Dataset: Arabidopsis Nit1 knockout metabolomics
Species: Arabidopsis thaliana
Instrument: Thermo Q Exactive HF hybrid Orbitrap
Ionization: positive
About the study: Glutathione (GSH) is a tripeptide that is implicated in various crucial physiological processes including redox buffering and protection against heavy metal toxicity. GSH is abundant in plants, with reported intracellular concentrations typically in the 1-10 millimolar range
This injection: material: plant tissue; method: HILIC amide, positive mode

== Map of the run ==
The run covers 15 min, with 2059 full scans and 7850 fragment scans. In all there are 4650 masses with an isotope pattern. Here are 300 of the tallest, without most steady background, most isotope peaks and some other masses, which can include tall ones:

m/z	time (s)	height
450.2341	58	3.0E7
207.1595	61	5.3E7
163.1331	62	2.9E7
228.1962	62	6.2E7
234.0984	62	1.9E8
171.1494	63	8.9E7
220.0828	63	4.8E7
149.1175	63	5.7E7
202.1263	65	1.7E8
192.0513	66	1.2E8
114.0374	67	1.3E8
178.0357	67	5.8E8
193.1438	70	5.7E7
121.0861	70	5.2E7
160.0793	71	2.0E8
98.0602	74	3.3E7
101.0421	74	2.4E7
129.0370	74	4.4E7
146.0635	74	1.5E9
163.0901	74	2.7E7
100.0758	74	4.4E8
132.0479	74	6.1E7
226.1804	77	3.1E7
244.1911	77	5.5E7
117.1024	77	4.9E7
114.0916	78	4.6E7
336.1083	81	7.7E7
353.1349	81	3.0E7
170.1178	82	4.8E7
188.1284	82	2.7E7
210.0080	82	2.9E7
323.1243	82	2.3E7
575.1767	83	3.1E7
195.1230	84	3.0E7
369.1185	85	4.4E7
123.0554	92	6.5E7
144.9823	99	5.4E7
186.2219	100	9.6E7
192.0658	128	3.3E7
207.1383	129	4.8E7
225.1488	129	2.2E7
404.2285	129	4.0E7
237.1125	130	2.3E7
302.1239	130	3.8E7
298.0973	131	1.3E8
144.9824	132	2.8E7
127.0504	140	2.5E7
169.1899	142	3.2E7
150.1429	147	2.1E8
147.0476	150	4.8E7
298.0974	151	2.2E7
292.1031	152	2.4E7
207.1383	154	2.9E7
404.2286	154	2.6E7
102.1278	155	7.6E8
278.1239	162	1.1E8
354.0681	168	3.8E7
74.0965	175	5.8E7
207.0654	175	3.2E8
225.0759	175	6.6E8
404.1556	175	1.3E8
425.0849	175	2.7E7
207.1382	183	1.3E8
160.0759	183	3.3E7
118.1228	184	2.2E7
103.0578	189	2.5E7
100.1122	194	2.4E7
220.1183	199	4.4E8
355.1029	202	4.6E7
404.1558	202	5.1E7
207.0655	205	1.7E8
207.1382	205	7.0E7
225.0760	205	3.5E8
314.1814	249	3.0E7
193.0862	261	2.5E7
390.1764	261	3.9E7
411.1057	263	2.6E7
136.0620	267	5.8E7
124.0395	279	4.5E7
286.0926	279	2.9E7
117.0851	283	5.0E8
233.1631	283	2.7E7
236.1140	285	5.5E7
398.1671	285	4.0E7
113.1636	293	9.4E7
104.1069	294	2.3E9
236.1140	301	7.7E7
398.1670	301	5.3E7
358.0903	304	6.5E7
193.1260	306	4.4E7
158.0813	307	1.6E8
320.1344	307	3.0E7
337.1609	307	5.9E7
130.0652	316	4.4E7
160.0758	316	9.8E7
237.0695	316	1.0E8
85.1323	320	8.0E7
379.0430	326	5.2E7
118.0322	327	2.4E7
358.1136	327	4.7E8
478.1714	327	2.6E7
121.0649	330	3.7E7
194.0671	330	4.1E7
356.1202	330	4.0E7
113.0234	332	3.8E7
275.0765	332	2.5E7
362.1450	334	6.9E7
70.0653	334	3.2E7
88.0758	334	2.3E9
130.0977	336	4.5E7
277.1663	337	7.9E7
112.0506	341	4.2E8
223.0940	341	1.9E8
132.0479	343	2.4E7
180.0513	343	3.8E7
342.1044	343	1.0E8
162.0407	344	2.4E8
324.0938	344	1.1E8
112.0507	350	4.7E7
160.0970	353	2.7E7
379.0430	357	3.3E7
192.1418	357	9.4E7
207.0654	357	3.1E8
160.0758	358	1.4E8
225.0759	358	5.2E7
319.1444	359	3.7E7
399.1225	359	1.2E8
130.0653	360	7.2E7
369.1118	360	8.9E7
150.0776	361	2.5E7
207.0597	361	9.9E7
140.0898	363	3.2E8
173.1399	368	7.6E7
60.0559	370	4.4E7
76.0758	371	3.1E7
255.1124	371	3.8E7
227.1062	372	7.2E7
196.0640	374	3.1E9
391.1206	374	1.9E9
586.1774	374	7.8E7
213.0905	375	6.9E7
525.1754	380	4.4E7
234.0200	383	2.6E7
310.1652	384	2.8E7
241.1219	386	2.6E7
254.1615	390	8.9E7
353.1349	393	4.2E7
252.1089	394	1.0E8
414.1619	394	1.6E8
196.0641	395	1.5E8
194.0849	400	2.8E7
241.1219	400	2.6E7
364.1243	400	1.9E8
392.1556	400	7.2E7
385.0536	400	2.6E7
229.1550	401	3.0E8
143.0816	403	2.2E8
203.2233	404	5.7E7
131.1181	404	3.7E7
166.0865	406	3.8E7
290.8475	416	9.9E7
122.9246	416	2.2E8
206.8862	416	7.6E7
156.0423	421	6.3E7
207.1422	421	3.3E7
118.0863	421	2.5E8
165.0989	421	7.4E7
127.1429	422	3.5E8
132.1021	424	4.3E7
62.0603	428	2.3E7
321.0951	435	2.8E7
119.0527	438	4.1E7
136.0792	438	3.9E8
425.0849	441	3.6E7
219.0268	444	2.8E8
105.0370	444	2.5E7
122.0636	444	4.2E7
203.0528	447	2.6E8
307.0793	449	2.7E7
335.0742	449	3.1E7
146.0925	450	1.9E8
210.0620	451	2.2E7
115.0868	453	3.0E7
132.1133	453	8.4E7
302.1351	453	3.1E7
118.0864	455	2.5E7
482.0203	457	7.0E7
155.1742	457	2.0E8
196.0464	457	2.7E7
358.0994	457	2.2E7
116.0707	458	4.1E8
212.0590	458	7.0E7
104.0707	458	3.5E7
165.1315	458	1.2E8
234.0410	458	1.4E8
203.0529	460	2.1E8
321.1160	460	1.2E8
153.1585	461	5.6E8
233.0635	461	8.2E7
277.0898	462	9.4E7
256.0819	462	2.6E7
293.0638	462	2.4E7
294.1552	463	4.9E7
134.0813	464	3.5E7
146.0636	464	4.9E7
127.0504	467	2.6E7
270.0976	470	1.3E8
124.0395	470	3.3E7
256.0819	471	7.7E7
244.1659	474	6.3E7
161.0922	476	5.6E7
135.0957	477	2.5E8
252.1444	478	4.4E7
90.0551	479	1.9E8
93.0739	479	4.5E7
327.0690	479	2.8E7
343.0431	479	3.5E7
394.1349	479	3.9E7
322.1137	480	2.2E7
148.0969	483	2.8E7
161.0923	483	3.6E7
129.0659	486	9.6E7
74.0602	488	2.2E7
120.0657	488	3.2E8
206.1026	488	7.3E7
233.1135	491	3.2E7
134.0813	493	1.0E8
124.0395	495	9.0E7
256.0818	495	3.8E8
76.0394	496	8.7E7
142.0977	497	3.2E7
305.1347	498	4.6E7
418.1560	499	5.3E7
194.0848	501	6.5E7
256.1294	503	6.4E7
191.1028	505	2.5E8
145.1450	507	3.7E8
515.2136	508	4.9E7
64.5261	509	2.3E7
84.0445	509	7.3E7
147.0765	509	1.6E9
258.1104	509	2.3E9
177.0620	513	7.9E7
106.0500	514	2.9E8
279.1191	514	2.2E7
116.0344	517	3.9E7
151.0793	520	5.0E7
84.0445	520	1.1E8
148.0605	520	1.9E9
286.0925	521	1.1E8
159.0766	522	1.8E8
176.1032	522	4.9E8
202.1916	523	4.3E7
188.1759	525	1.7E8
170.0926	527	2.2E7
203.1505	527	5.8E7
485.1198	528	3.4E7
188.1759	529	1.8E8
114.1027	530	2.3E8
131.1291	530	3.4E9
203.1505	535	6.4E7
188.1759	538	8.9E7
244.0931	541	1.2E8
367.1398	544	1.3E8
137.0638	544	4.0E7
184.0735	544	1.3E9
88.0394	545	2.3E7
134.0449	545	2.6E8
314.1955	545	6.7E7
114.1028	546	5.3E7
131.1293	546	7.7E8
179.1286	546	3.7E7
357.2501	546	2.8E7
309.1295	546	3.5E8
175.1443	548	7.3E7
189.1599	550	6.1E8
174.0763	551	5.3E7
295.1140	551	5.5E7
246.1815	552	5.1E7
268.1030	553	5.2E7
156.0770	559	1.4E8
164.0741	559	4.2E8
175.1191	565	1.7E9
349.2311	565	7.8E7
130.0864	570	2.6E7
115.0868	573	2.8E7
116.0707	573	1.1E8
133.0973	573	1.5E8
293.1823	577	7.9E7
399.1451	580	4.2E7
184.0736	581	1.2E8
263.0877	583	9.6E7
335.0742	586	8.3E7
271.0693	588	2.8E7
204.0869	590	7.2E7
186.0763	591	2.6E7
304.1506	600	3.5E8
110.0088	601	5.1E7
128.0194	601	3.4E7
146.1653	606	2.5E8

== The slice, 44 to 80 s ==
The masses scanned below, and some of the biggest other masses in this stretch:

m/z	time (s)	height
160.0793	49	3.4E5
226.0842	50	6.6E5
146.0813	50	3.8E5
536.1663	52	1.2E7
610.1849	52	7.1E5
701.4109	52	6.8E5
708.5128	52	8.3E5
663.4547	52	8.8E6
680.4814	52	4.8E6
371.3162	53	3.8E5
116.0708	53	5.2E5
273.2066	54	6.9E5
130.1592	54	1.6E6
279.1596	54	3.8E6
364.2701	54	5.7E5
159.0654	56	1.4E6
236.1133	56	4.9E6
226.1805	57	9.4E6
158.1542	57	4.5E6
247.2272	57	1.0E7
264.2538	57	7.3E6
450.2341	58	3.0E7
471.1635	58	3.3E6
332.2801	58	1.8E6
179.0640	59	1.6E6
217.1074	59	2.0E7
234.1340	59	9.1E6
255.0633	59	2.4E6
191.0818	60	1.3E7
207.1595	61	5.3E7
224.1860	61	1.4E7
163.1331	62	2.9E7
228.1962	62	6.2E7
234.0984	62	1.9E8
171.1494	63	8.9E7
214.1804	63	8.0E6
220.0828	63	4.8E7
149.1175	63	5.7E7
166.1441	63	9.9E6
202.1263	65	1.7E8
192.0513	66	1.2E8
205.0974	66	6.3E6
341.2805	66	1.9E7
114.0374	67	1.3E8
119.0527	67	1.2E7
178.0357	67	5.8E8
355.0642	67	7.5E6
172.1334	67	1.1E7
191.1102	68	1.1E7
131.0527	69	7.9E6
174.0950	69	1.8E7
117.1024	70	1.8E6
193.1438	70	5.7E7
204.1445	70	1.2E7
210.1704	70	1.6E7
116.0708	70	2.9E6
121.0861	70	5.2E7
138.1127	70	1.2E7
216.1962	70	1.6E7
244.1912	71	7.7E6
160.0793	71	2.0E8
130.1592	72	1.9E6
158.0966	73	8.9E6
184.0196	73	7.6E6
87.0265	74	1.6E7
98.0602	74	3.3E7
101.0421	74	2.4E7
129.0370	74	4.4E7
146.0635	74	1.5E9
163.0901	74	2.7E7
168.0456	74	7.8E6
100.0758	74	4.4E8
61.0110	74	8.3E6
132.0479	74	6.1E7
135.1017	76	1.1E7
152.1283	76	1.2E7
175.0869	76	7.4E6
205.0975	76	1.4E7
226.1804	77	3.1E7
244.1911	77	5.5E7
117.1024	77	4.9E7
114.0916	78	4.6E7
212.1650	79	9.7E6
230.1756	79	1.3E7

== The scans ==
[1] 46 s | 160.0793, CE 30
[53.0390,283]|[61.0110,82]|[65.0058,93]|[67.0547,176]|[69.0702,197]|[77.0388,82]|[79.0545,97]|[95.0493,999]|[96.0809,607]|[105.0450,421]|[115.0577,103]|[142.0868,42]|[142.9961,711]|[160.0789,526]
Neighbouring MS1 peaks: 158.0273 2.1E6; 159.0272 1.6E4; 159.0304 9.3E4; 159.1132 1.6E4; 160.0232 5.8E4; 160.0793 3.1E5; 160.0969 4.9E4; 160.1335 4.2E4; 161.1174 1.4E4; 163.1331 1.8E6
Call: Tentatively 6-methylsulfinylhexanenitrile, C[S+]([O-])CCCCCC#N or a related isomer (C7H13NOS, [M+H]+). Confidence 0.51.
Annotated peaks: 53.0390 C4H5+ | 61.0110 C2H5S+ (loss of C5H9NO) | 65.0058 CH5OS+ (loss of C6H9N) | 67.0547 C5H7+ (loss of C2H7NOS) | 69.0702 C5H9+ (loss of C2H5NOS) | 77.0388 C6H5+ | 79.0545 C6H7+ | 95.0493 C6H7O+ | 96.0809 C6H10N+ (loss of CH4OS) | 115.0577 C6H11S+ (loss of CH3NO) | 160.0789 precursor
Structure candidates for C7H13NOS [M+H]+, most likely first: 6-methylsulfinylhexanenitrile, C[S+]([O-])CCCCCC#N 0.37 | 6-(methylthio)hexanenitrile oxide, CSCCCCCC#[N+][O-] 0.07 | none of these 0.56

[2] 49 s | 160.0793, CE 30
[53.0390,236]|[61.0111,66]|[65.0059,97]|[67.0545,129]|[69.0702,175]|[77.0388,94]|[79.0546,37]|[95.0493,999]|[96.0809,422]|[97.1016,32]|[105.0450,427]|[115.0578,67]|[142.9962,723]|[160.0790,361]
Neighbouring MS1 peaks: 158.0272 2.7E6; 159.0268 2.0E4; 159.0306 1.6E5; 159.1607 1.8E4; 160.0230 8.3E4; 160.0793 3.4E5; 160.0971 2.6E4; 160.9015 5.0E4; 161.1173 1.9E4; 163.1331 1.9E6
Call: Tentatively 6-methylsulfinylhexanenitrile, C[S+]([O-])CCCCCC#N or a related isomer (C7H13NOS, [M+H]+). Confidence 0.51.
Annotated peaks: 53.0390 C4H5+ | 61.0111 C2H5S+ (loss of C5H9NO) | 65.0059 CH5OS+ (loss of C6H9N) | 67.0545 C5H7+ (loss of C2H7NOS) | 69.0702 C5H9+ (loss of C2H5NOS) | 77.0388 C6H5+ | 95.0493 C6H7O+ | 96.0809 C6H10N+ (loss of CH4OS) | 115.0578 C6H11S+ (loss of CH3NO) | 160.0790 precursor
Structure candidates for C7H13NOS [M+H]+, most likely first: 6-methylsulfinylhexanenitrile, C[S+]([O-])CCCCCC#N 0.37 | 6-(methylthio)hexanenitrile oxide, CSCCCCCC#[N+][O-] 0.07 | none of these 0.56

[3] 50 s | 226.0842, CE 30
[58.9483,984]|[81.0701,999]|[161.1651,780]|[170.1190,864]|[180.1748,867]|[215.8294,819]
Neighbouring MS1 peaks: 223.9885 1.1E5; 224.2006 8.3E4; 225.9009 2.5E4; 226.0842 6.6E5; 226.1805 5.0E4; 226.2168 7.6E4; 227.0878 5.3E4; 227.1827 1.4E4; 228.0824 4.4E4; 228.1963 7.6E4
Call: The ion is C9H17KNO3+. Another ion of the same compound would help confirm this.

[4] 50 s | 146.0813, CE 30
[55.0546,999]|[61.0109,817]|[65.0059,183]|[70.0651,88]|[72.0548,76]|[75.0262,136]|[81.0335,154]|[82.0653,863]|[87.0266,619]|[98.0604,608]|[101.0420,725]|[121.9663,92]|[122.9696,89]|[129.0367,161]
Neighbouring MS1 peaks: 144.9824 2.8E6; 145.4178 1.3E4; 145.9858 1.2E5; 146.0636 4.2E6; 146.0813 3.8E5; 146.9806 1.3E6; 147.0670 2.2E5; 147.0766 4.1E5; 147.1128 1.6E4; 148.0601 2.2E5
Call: Tentatively N-Isobutyrylglycine, CC(C)C(=O)NCC(=O)O or a related isomer (C6H11NO3, [M+H]+). The spectrum may be mixed.

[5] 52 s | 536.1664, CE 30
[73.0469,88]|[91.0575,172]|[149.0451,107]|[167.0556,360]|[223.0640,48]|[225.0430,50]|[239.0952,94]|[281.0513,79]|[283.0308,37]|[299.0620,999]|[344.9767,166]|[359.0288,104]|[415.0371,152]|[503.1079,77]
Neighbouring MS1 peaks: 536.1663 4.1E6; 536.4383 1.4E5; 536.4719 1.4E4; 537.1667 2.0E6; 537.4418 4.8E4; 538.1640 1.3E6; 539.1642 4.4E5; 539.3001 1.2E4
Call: Reads as siloxane background ion. Confidence 0.95.

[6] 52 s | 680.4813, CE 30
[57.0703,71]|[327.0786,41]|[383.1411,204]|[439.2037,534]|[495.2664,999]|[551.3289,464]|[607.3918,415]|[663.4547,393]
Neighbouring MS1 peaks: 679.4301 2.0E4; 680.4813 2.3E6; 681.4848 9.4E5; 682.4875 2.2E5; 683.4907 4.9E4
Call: Likely Tris(2,4-di-tert-butylphenyl)phosphate, CC(C)(C)c1ccc(OP(=O)(Oc2ccc(C(C)(C)C)cc2C(C)(C)C)Oc2ccc(C(C)(C)C)cc2C(C)(C)C)c(C(C)(C)C)c1 (C42H63O4P, [M+NH4]+). Confidence 0.85. Class: Organic phosphoric acids and derivatives.
Annotated peaks: 57.0703 C4H9+ (piece *C(C)(C)C) | 327.0786 C18H16O4P+ | 383.1411 C22H24O4P+ | 439.2037 C26H32O4P+ | 495.2664 C30H40O4P+ | 551.3289 C34H48O4P+ | 607.3918 C38H56O4P+ (loss of C4H11N) | 663.4547 C42H64O4P+ (loss of NH3)
Structure candidates for C42H63O4P [M+NH4]+, most likely first: Tris(2,4-di-tert-butylphenyl)phosphate, CC(C)(C)c1ccc(OP(=O)(Oc2ccc(C(C)(C)C)cc2C(C)(C)C)Oc2ccc(C(C)(C)C)cc2C(C)(C)C)c(C(C)(C)C)c1 0.85 | none of these 0.15

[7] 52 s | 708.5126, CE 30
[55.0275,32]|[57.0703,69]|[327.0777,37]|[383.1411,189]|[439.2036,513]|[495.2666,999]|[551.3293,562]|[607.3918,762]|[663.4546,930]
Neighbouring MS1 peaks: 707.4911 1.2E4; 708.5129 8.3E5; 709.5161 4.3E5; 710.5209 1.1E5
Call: Candidate ion formulas, none certain: C44H71NO4P+, score 0.33. Losses from the precursor: C2H7N to 663.4546. Low-mass fragments fit 57.0703 C4H9+.

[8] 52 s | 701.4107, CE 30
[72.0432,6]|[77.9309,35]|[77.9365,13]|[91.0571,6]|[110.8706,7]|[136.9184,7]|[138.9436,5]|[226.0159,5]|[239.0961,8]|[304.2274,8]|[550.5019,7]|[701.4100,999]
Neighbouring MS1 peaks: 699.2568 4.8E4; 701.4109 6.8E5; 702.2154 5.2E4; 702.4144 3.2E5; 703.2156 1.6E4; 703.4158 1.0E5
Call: Comes out with scan 6, and together they fit one molecule, C42H63O4P, as [M+NH4]+ there and [M+K]+ here. The ion is then C42H63KO4P+.

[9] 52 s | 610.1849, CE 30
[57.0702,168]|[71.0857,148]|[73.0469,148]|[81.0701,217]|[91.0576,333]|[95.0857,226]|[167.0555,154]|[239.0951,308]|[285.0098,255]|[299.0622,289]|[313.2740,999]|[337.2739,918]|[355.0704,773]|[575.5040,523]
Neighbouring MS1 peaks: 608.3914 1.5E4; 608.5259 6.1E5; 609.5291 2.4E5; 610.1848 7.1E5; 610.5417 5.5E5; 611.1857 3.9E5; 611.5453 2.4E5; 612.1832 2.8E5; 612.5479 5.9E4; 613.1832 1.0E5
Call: Reads as siloxane background ion. A better scan would help confirm this. Confidence 0.93.

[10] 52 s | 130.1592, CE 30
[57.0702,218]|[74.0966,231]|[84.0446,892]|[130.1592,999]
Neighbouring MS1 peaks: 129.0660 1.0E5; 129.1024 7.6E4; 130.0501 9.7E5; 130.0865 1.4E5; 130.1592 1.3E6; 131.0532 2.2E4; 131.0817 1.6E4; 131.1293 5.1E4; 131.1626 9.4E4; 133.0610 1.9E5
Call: The ion is C8H20N+.

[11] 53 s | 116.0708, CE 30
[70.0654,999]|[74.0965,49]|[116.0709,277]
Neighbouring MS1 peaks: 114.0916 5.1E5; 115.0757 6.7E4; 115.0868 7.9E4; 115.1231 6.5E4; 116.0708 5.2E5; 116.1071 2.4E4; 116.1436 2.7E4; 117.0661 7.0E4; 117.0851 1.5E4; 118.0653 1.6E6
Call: Likely formula C5H9NO2 ([M+H]+, ion C5H10NO2+). Confidence 0.84. Class: Carboxylic acids and derivatives.
Annotated peaks: 70.0654 C4H8N+ (loss of CH2O2) | 116.0709 precursor
Structure candidates for C5H9NO2 [M+H]+, most likely first: Proline, O=C(O)C1CCCN1 0.41 | none of these 0.59

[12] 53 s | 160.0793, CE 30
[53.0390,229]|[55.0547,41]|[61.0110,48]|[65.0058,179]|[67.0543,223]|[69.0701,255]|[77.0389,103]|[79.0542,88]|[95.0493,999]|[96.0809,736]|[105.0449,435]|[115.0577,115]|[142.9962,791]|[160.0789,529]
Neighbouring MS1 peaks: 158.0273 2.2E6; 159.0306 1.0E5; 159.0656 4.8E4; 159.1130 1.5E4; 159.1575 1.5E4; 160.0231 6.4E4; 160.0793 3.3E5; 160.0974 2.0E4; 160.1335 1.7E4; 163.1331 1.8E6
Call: Tentatively 6-methylsulfinylhexanenitrile, C[S+]([O-])CCCCCC#N or a related isomer (C7H13NOS, [M+H]+). Confidence 0.51.
Annotated peaks: 53.0390 C4H5+ | 55.0547 C4H7+ | 61.0110 C2H5S+ (loss of C5H9NO) | 65.0058 CH5OS+ (loss of C6H9N) | 67.0543 C5H7+ (loss of C2H7NOS) | 69.0701 C5H9+ (loss of C2H5NOS) | 77.0389 C6H5+ | 79.0542 C6H7+ | 95.0493 C6H7O+ | 96.0809 C6H10N+ (loss of CH4OS) | 115.0577 C6H11S+ (loss of CH3NO) | 160.0789 precursor
Structure candidates for C7H13NOS [M+H]+, most likely first: 6-methylsulfinylhexanenitrile, C[S+]([O-])CCCCCC#N 0.37 | 6-(methylthio)hexanenitrile oxide, CSCCCCCC#[N+][O-] 0.07 | none of these 0.56

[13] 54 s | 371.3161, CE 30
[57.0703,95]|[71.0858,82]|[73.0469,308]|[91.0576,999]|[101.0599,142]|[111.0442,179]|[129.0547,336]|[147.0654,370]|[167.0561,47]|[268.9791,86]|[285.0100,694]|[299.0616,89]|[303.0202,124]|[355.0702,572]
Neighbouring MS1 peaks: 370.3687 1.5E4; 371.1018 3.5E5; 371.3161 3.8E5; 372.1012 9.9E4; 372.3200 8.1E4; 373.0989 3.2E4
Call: The ion is C22H43O4+. Some main peaks are unassigned, so the spectrum may be mixed.

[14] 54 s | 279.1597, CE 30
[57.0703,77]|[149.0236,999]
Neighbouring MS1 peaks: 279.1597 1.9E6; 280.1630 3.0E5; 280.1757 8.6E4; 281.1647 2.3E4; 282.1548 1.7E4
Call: Tentatively Dibutyl phthalate, CCCCOC(=O)c1ccccc1C(=O)OCCCC or a related isomer (C16H22O4, [M+H]+). Confidence 0.52. Class: Benzene and substituted derivatives.
Annotated peaks: 57.0703 C4H9+ | 149.0236 C8H5O3+
Structure candidates for C16H22O4 [M+H]+, most likely first: Dibutyl phthalate, CCCCOC(=O)c1ccccc1C(=O)OCCCC 0.48 | Octyl hydrogen phthalate, CCCCCCCCOC(=O)c1ccccc1C(=O)O 0.07 | Diisobutyl phthalate, CC(C)COC(=O)c1ccccc1C(=O)OCC(C)C 0.06 | Butyl isobutyl phthalate, CCCCOC(=O)c1ccccc1C(=O)OCC(C)C 0.04 | none of these 0.35

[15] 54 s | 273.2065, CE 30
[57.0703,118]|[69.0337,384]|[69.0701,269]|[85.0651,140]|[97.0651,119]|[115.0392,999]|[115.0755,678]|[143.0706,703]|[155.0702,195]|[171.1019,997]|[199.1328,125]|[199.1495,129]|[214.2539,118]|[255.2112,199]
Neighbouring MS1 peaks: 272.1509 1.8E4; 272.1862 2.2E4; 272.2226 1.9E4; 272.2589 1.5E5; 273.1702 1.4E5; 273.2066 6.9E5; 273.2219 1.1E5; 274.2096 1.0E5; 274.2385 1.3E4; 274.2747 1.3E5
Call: Likely formula C15H28O4 ([M+H]+, ion C15H29O4+). Confidence 0.88. Class: Fatty Acyls.
Annotated peaks: 57.0703 C4H9+ | 69.0337 C4H5O+ | 69.0701 C5H9+ | 85.0651 C5H9O+ | 97.0651 C6H9O+ | 115.0392 C5H7O3+ | 115.0755 C6H11O2+ | 143.0706 C7H11O3+ | 171.1019 C9H15O3+ | 199.1328 C11H19O3+ (loss of C4H10O)

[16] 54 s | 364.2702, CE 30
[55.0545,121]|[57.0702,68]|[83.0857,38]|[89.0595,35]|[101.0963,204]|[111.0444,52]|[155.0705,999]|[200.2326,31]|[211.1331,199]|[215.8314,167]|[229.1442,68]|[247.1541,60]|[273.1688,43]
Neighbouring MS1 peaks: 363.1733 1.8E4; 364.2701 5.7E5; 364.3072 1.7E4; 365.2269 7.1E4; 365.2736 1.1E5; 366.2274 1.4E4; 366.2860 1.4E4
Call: Likely formula C18H34O6 ([M+NH4]+, ion C18H38NO6+). Confidence 0.98.
Annotated peaks: 55.0545 C4H7+ | 57.0702 C4H9+ | 101.0963 C6H13O+ | 111.0444 C6H7O2+ | 155.0705 C8H11O3+ | 247.1541 C12H23O5+

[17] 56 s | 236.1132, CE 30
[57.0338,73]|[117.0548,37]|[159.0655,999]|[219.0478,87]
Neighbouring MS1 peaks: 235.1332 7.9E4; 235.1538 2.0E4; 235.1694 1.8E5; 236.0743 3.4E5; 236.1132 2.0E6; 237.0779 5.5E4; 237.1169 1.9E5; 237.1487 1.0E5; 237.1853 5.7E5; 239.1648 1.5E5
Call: Likely triacetin, CC(=O)OCC(COC(C)=O)OC(C)=O (C9H14O6, [M+NH4]+). Confidence 0.80.
Annotated peaks: 57.0338 C3H5O+ | 159.0655 C7H11O4+ (loss of C2H7NO2)
Structure candidates for C9H14O6 [M+NH4]+, most likely first: triacetin, CC(=O)OCC(COC(C)=O)OC(C)=O 0.80 | 1,1-diacetyloxypropan-2-yl acetate, CC(=O)OC(C)C(OC(C)=O)OC(C)=O 0.08 | none of these 0.12

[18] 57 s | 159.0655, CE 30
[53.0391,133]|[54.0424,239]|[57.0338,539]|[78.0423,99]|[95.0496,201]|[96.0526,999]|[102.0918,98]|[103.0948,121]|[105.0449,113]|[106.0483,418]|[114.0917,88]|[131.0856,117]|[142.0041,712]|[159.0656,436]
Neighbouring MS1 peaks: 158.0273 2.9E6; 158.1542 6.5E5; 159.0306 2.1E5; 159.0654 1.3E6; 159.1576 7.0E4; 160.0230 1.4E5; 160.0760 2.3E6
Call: Appears at about the same time as scan 17, whose fragments include this mass, so it may be a piece broken off in the ion source. Without that clue: Best ion formula, uncertain: C7H11O4+. Possibly formed in the source. Some main peaks are unassigned, so the spectrum may be mixed.

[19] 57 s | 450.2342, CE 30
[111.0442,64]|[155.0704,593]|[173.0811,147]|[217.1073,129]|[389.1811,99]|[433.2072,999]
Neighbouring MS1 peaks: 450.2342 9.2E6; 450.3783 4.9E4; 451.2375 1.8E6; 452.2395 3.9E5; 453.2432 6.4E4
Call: Likely 1,4,7,14,17,20-hexaoxacyclohexacosane-8,13,21,26-tetrone, O=C1CCCCC(=O)OCCOCCOC(=O)CCCCC(=O)OCCOCCO1 (C20H32O10, [M+NH4]+). Confidence 0.72. Class: Carboxylic acids and derivatives.
Annotated peaks: 111.0442 C6H7O2+ | 155.0704 C8H11O3+ | 173.0811 C8H13O4+ | 217.1073 C10H17O5+ | 389.1811 C18H29O9+ (loss of C2H7NO) | 433.2072 C20H33O10+ (loss of NH3)
Structure candidates for C20H32O10 [M+NH4]+, most likely first: 1,4,7,14,17,20-hexaoxacyclohexacosane-8,13,21,26-tetrone, O=C1CCCCC(=O)OCCOCCOC(=O)CCCCC(=O)OCCOCCO1 0.72 | none of these 0.28

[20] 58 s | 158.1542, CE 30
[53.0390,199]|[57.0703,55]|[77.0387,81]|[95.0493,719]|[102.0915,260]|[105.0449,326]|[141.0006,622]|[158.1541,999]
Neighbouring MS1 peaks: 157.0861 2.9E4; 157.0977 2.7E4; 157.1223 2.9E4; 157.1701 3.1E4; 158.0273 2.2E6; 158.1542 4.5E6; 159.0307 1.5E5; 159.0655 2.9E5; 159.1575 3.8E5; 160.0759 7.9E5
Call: Likely formula C9H19NO ([M+H]+, ion C9H20NO+). Some main peaks are unassigned, so the spectrum may be mixed.

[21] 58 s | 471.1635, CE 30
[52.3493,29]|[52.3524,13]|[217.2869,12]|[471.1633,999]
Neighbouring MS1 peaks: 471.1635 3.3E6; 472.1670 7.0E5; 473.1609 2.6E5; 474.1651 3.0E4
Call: Comes out with scan 19, and the two masses fit one molecule, C20H32O10, as [M+NH4]+ there and [M+K]+ here. That would make the ion C20H32KO10+.

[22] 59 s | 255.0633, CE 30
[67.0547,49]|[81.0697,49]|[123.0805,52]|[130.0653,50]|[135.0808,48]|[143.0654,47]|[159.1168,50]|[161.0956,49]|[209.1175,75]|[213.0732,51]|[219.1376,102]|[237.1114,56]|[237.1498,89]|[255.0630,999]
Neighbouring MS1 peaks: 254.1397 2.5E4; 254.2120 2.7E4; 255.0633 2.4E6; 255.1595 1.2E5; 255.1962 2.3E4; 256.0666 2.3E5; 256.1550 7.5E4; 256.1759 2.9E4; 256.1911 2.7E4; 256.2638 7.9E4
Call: Best ion formula, uncertain: C10H16KO5+. Another ion of the same compound would help confirm this.

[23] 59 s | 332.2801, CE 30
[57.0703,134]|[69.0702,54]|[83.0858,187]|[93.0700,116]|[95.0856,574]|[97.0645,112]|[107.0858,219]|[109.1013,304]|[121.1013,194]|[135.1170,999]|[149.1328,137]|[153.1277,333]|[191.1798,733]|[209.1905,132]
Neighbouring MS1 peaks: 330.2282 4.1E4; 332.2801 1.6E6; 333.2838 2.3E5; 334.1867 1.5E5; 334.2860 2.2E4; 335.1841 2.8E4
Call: Likely formula C18H34O4 ([M+NH4]+, ion C18H38NO4+). Confidence 0.89.
Annotated peaks: 57.0703 C4H9+ | 69.0702 C5H9+ | 83.0858 C6H11+ | 93.0700 C7H9+ | 95.0856 C7H11+ | 97.0645 C6H9O+ | 107.0858 C8H11+ | 109.1013 C8H13+ | 121.1013 C9H13+ | 135.1170 C10H15+ | 149.1328 C11H17+ | 153.1277 C10H17O+
Structure candidates for C18H34O4 [M+NH4]+, most likely first: CC(C)CC(C)(C#CC(C)(CC(C)C)OCCO)OCCO 0.29 | none of these 0.71

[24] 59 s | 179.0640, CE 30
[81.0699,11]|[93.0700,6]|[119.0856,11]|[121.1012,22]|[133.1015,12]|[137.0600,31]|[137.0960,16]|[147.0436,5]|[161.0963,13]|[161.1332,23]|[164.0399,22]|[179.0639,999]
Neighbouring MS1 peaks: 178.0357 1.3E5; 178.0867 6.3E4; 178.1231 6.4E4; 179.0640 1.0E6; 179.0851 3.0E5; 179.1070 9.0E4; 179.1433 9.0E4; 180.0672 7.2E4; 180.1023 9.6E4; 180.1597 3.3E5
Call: Low-mass fragments fit 119.0856 C9H11+, 93.0700 C7H9+.

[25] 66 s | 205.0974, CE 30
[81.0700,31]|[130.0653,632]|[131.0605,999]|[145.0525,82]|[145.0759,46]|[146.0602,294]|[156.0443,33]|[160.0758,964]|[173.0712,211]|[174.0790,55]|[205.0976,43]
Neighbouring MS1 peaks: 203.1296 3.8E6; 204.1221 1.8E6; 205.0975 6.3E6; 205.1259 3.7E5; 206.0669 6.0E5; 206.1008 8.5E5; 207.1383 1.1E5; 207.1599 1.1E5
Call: [M+H]+ of C11H12N2O2; best candidate, uncertain: 2-(1-methoxyindol-3-yl)acetamide, COn1cc(CC(N)=O)c2ccccc21. Confidence 0.53. Class: Indoles and derivatives.
Annotated peaks: 130.0653 C9H8N+ (loss of C2H5NO2) | 131.0605 C8H7N2+ (loss of C3H6O2) | 145.0759 C9H9N2+ (loss of C2H4O2) | 146.0602 C9H8NO+ (loss of C2H5NO) | 160.0758 C10H10NO+ (loss of CH3NO) | 173.0712 C10H9N2O+ (loss of CH4O) | 205.0976 precursor
Structure candidates for C11H12N2O2 [M+H]+, most likely first: 2-(1-methoxyindol-3-yl)acetamide, COn1cc(CC(N)=O)c2ccccc21 0.53 | 2-(1H-indol-3-yl)-N-methoxyacetamide, CONC(=O)Cc1c[nH]c2ccccc12 0.12 | none of these 0.35

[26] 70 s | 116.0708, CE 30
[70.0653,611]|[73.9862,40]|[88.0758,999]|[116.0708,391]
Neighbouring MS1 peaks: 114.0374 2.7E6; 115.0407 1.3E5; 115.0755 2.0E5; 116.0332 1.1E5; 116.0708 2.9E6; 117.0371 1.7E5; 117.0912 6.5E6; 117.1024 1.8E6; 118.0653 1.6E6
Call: Likely formula C5H9NO2 ([M+H]+, ion C5H10NO2+). Confidence 0.86.
Annotated peaks: 70.0653 C4H8N+ (loss of CH2O2) | 88.0758 C4H10NO+ (loss of CO) | 116.0708 precursor
Structure candidates for C5H9NO2 [M+H]+, most likely first: N-Formylmorpholine, O=CN1CCOCC1 0.26 | none of these 0.74

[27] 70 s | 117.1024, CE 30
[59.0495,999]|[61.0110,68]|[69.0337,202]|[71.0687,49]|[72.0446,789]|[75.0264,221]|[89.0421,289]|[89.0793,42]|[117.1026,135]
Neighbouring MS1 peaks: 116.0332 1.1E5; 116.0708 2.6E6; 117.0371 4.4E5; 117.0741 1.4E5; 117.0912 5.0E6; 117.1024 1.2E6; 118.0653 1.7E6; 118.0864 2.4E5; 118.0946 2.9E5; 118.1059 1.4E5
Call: Likely formula C5H12N2O ([M+H]+, ion C5H13N2O+). Confidence 0.80. The spectrum may be mixed.
Annotated peaks: 59.0495 C3H7O+ (loss of C2H6N2) | 72.0446 C3H6NO+ (loss of C2H7N) | 117.1026 precursor
Structure candidates for C5H12N2O [M+H]+, most likely first: Tetramethylurea, CN(C)C(=O)N(C)C 0.22 | none of these 0.78

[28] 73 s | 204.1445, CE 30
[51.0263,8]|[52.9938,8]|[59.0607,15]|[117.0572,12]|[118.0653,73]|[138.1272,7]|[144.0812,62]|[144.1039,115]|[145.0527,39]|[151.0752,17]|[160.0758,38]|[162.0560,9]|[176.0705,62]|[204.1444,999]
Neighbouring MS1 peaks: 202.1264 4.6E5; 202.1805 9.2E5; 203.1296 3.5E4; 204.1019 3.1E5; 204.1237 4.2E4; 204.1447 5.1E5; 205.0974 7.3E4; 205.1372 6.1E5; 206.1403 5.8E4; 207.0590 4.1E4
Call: Low-mass fragments fit 59.0607 C2H7N2+.

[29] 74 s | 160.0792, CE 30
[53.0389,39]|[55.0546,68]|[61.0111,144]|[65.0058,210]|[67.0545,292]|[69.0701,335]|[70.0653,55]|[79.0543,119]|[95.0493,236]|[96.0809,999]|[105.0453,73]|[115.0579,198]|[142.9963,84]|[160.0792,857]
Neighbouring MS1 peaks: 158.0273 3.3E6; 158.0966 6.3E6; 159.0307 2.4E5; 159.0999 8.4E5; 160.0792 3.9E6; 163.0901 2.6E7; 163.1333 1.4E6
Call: Tentatively 6-methylsulfinylhexanenitrile, C[S+]([O-])CCCCCC#N or a related isomer (C7H13NOS, [M+H]+). Confidence 0.51.
Annotated peaks: 55.0546 C4H7+ | 61.0111 C2H5S+ (loss of C5H9NO) | 65.0058 CH5OS+ (loss of C6H9N) | 67.0545 C5H7+ (loss of C2H7NOS) | 69.0701 C5H9+ (loss of C2H5NOS) | 70.0653 C4H8N+ (loss of C3H6OS) | 79.0543 C6H7+ | 95.0493 C6H7O+ | 96.0809 C6H10N+ (loss of CH4OS) | 115.0579 C6H11S+ (loss of CH3NO) | 160.0792 precursor
Structure candidates for C7H13NOS [M+H]+, most likely first: 6-methylsulfinylhexanenitrile, C[S+]([O-])CCCCCC#N 0.36 | 6-(methylthio)hexanenitrile oxide, CSCCCCCC#[N+][O-] 0.07 | none of these 0.57

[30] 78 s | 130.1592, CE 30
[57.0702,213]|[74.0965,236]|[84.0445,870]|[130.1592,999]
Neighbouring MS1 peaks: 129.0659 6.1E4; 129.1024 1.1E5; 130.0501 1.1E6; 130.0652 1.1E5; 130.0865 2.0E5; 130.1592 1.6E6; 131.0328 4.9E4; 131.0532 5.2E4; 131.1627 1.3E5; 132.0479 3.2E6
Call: The ion is C8H20N+.

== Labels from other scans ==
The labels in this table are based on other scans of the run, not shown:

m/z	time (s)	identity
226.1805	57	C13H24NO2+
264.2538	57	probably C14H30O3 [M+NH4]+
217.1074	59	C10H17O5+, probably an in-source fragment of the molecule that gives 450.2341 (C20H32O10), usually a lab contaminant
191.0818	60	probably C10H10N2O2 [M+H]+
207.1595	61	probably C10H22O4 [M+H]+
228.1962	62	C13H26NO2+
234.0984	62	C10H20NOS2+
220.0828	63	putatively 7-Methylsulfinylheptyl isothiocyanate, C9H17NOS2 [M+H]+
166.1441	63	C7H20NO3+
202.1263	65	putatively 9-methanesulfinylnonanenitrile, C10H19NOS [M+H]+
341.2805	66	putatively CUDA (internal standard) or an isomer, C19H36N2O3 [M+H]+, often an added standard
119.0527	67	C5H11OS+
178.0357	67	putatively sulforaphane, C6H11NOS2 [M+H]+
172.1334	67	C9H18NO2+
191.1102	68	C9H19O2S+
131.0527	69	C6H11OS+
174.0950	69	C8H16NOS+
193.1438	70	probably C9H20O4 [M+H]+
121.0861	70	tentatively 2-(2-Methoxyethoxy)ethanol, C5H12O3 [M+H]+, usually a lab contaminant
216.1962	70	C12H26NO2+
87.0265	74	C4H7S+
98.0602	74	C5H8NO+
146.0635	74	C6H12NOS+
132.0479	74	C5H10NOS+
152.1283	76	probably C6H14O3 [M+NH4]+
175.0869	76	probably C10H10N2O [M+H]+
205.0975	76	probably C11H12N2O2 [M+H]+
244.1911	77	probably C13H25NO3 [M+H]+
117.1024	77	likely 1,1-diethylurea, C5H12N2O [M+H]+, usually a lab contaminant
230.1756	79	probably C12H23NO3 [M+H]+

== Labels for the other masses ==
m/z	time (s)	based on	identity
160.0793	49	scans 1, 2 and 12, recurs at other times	tentatively 6-methylsulfinylhexanenitrile or an isomer, C7H13NOS [M+H]+ (perhaps background, or a peak's tail)
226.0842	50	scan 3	probably C9H17KNO3+
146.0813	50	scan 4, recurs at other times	tentatively N-Isobutyrylglycine or an isomer, C6H11NO3 [M+H]+ (the spectrum may be mixed) (perhaps background, or a peak's tail)
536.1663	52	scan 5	probably a siloxane background ion
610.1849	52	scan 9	probably a siloxane background ion
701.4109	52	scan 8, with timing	probably [M+K]+ of the molecule that gives 680.4814 (likely Tris(2,4-di-tert-butylphenyl)phosphate), usually a lab contaminant
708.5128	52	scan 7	unlabelled
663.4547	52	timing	probably [M+H]+ of the molecule that gives 680.4814 (likely Tris(2,4-di-tert-butylphenyl)phosphate), usually a lab contaminant
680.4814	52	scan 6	likely Tris(2,4-di-tert-butylphenyl)phosphate, C42H63O4P [M+NH4]+, usually a lab contaminant
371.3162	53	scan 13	probably C22H43O4+ (the spectrum may be mixed)
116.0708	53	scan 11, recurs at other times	probably C5H9NO2 [M+H]+ (perhaps background, or a peak's tail)
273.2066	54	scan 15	probably C15H28O4 [M+H]+
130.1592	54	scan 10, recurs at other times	probably C8H20N+ (perhaps background, or a peak's tail)
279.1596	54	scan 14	tentatively Dibutyl phthalate or an isomer, C16H22O4 [M+H]+, usually a lab contaminant
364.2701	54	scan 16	probably C18H34O6 [M+NH4]+
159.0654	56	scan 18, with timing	C7H11O4+, probably an in-source fragment of the molecule that gives 236.1133 (likely triacetin)
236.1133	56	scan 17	likely triacetin, C9H14O6 [M+NH4]+
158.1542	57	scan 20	probably C9H19NO [M+H]+ (the spectrum may be mixed)
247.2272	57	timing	probably [M+H]+ of the molecule that gives 264.2538 (C14H30O3)
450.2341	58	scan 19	likely 1,4,7,14,17,20-hexaoxacyclohexacosane-8,13,21,26-tetrone, C20H32O10 [M+NH4]+, usually a lab contaminant
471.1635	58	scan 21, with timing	probably [M+K]+ of the molecule that gives 450.2341 (C20H32O10), usually a lab contaminant
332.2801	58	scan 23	probably C18H34O4 [M+NH4]+
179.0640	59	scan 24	unlabelled
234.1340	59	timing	probably [M+NH4]+ of the molecule that gives 255.0633 (tentatively C10H16O5)
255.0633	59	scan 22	tentatively C10H16KO5+, which with 234.1340 fits [M+K]+ of C10H16O5
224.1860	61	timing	probably [M+NH4]+ of the molecule that gives 207.1595 (C10H22O4)
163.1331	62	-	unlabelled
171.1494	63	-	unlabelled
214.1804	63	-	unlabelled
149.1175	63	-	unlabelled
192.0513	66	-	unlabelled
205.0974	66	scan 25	tentatively 2-(1-methoxyindol-3-yl)acetamide, C11H12N2O2 [M+H]+
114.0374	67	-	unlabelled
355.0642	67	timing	probably [2M+H]+ of the molecule that gives 178.0357 (putatively sulforaphane)
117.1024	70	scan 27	probably C5H12N2O [M+H]+ (the spectrum may be mixed)
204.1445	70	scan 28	unlabelled
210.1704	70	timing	probably [M+NH4]+ of the molecule that gives 193.1438 (C9H20O4)
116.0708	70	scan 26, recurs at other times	probably C5H9NO2 [M+H]+ (perhaps background, or a peak's tail)
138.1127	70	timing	probably [M+NH4]+ of the molecule that gives 121.0861 (tentatively 2-(2-Methoxyethoxy)ethanol), usually a lab contaminant
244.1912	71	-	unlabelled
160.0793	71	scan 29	tentatively 6-methylsulfinylhexanenitrile or an isomer, C7H13NOS [M+H]+
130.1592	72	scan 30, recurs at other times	probably C8H20N+ (perhaps background, or a peak's tail)
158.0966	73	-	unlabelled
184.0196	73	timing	probably [M+K]+ of the molecule that gives 146.0635 (C6H11NOS)
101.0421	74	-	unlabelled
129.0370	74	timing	probably [M+H-NH3]+ of the molecule that gives 146.0635 (C6H11NOS)
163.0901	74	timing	probably [M+NH4]+ of the molecule that gives 146.0635 (C6H11NOS)
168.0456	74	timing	probably [M+Na]+ of the molecule that gives 146.0635 (C6H11NOS)
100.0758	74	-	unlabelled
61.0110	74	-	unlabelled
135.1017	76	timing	probably [M+H]+ of the molecule that gives 152.1283 (C6H14O3)
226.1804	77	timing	probably [M+H-H2O]+ of the molecule that gives 244.1911 (C13H25NO3)
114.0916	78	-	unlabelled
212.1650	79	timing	probably [M+H-H2O]+ of the molecule that gives 230.1756 (C12H23NO3)

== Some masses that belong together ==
- At 52 s, 3 masses probably come from one molecule, likely Tris(2,4-di-tert-butylphenyl)phosphate (C42H63O4P), usually a lab contaminant: 680.4814 [M+NH4]+, 663.4547 [M+H]+ and 701.4109 [M+K]+.
- At 56 s, 2 masses probably come from one molecule, likely triacetin (C9H14O6): 236.1133 [M+NH4]+ and 159.0654 fragment.
- At 57 s, 2 masses probably come from one molecule, C14H30O3: 264.2538 [M+NH4]+ and 247.2272 [M+H]+.
- At 58 s, 3 masses probably come from one molecule, likely 1,4,7,14,17,20-hexaoxacyclohexacosane-8,13,21,26-tetrone (C20H32O10), usually a lab contaminant: 450.2341 [M+NH4]+, 471.1635 [M+K]+ and 217.1074 fragment.
- At 59 s, 2 masses probably come from one molecule, C10H16O5: 255.0633 [M+K]+ and 234.1340 [M+NH4]+.
- At 61 s, 2 masses probably come from one molecule, C10H22O4: 207.1595 [M+H]+ and 224.1860 [M+NH4]+.
- At 67 s, 2 masses probably come from one molecule, putatively sulforaphane (C6H11NOS2): 178.0357 [M+H]+ and 355.0642 [2M+H]+.
- At 70 s, 2 masses probably come from one molecule, C9H20O4: 193.1438 [M+H]+ and 210.1704 [M+NH4]+.
- At 70 s, 2 masses probably come from one molecule, tentatively 2-(2-Methoxyethoxy)ethanol (C5H12O3), usually a lab contaminant: 121.0861 [M+H]+ and 138.1127 [M+NH4]+.
- At 74 s, 5 masses probably come from one molecule, C6H11NOS: 146.0635 [M+H]+, 168.0456 [M+Na]+, 163.0901 [M+NH4]+, 184.0196 [M+K]+ and 129.0370 [M+H-NH3]+.
- At 76 s, 2 masses probably come from one molecule, C6H14O3: 152.1283 [M+NH4]+ and 135.1017 [M+H]+.
- At 77 s, 2 masses probably come from one molecule, C13H25NO3: 244.1911 [M+H]+ and 226.1804 [M+H-H2O]+.
- At 79 s, 2 masses probably come from one molecule, C12H23NO3: 230.1756 [M+H]+ and 212.1650 [M+H-H2O]+.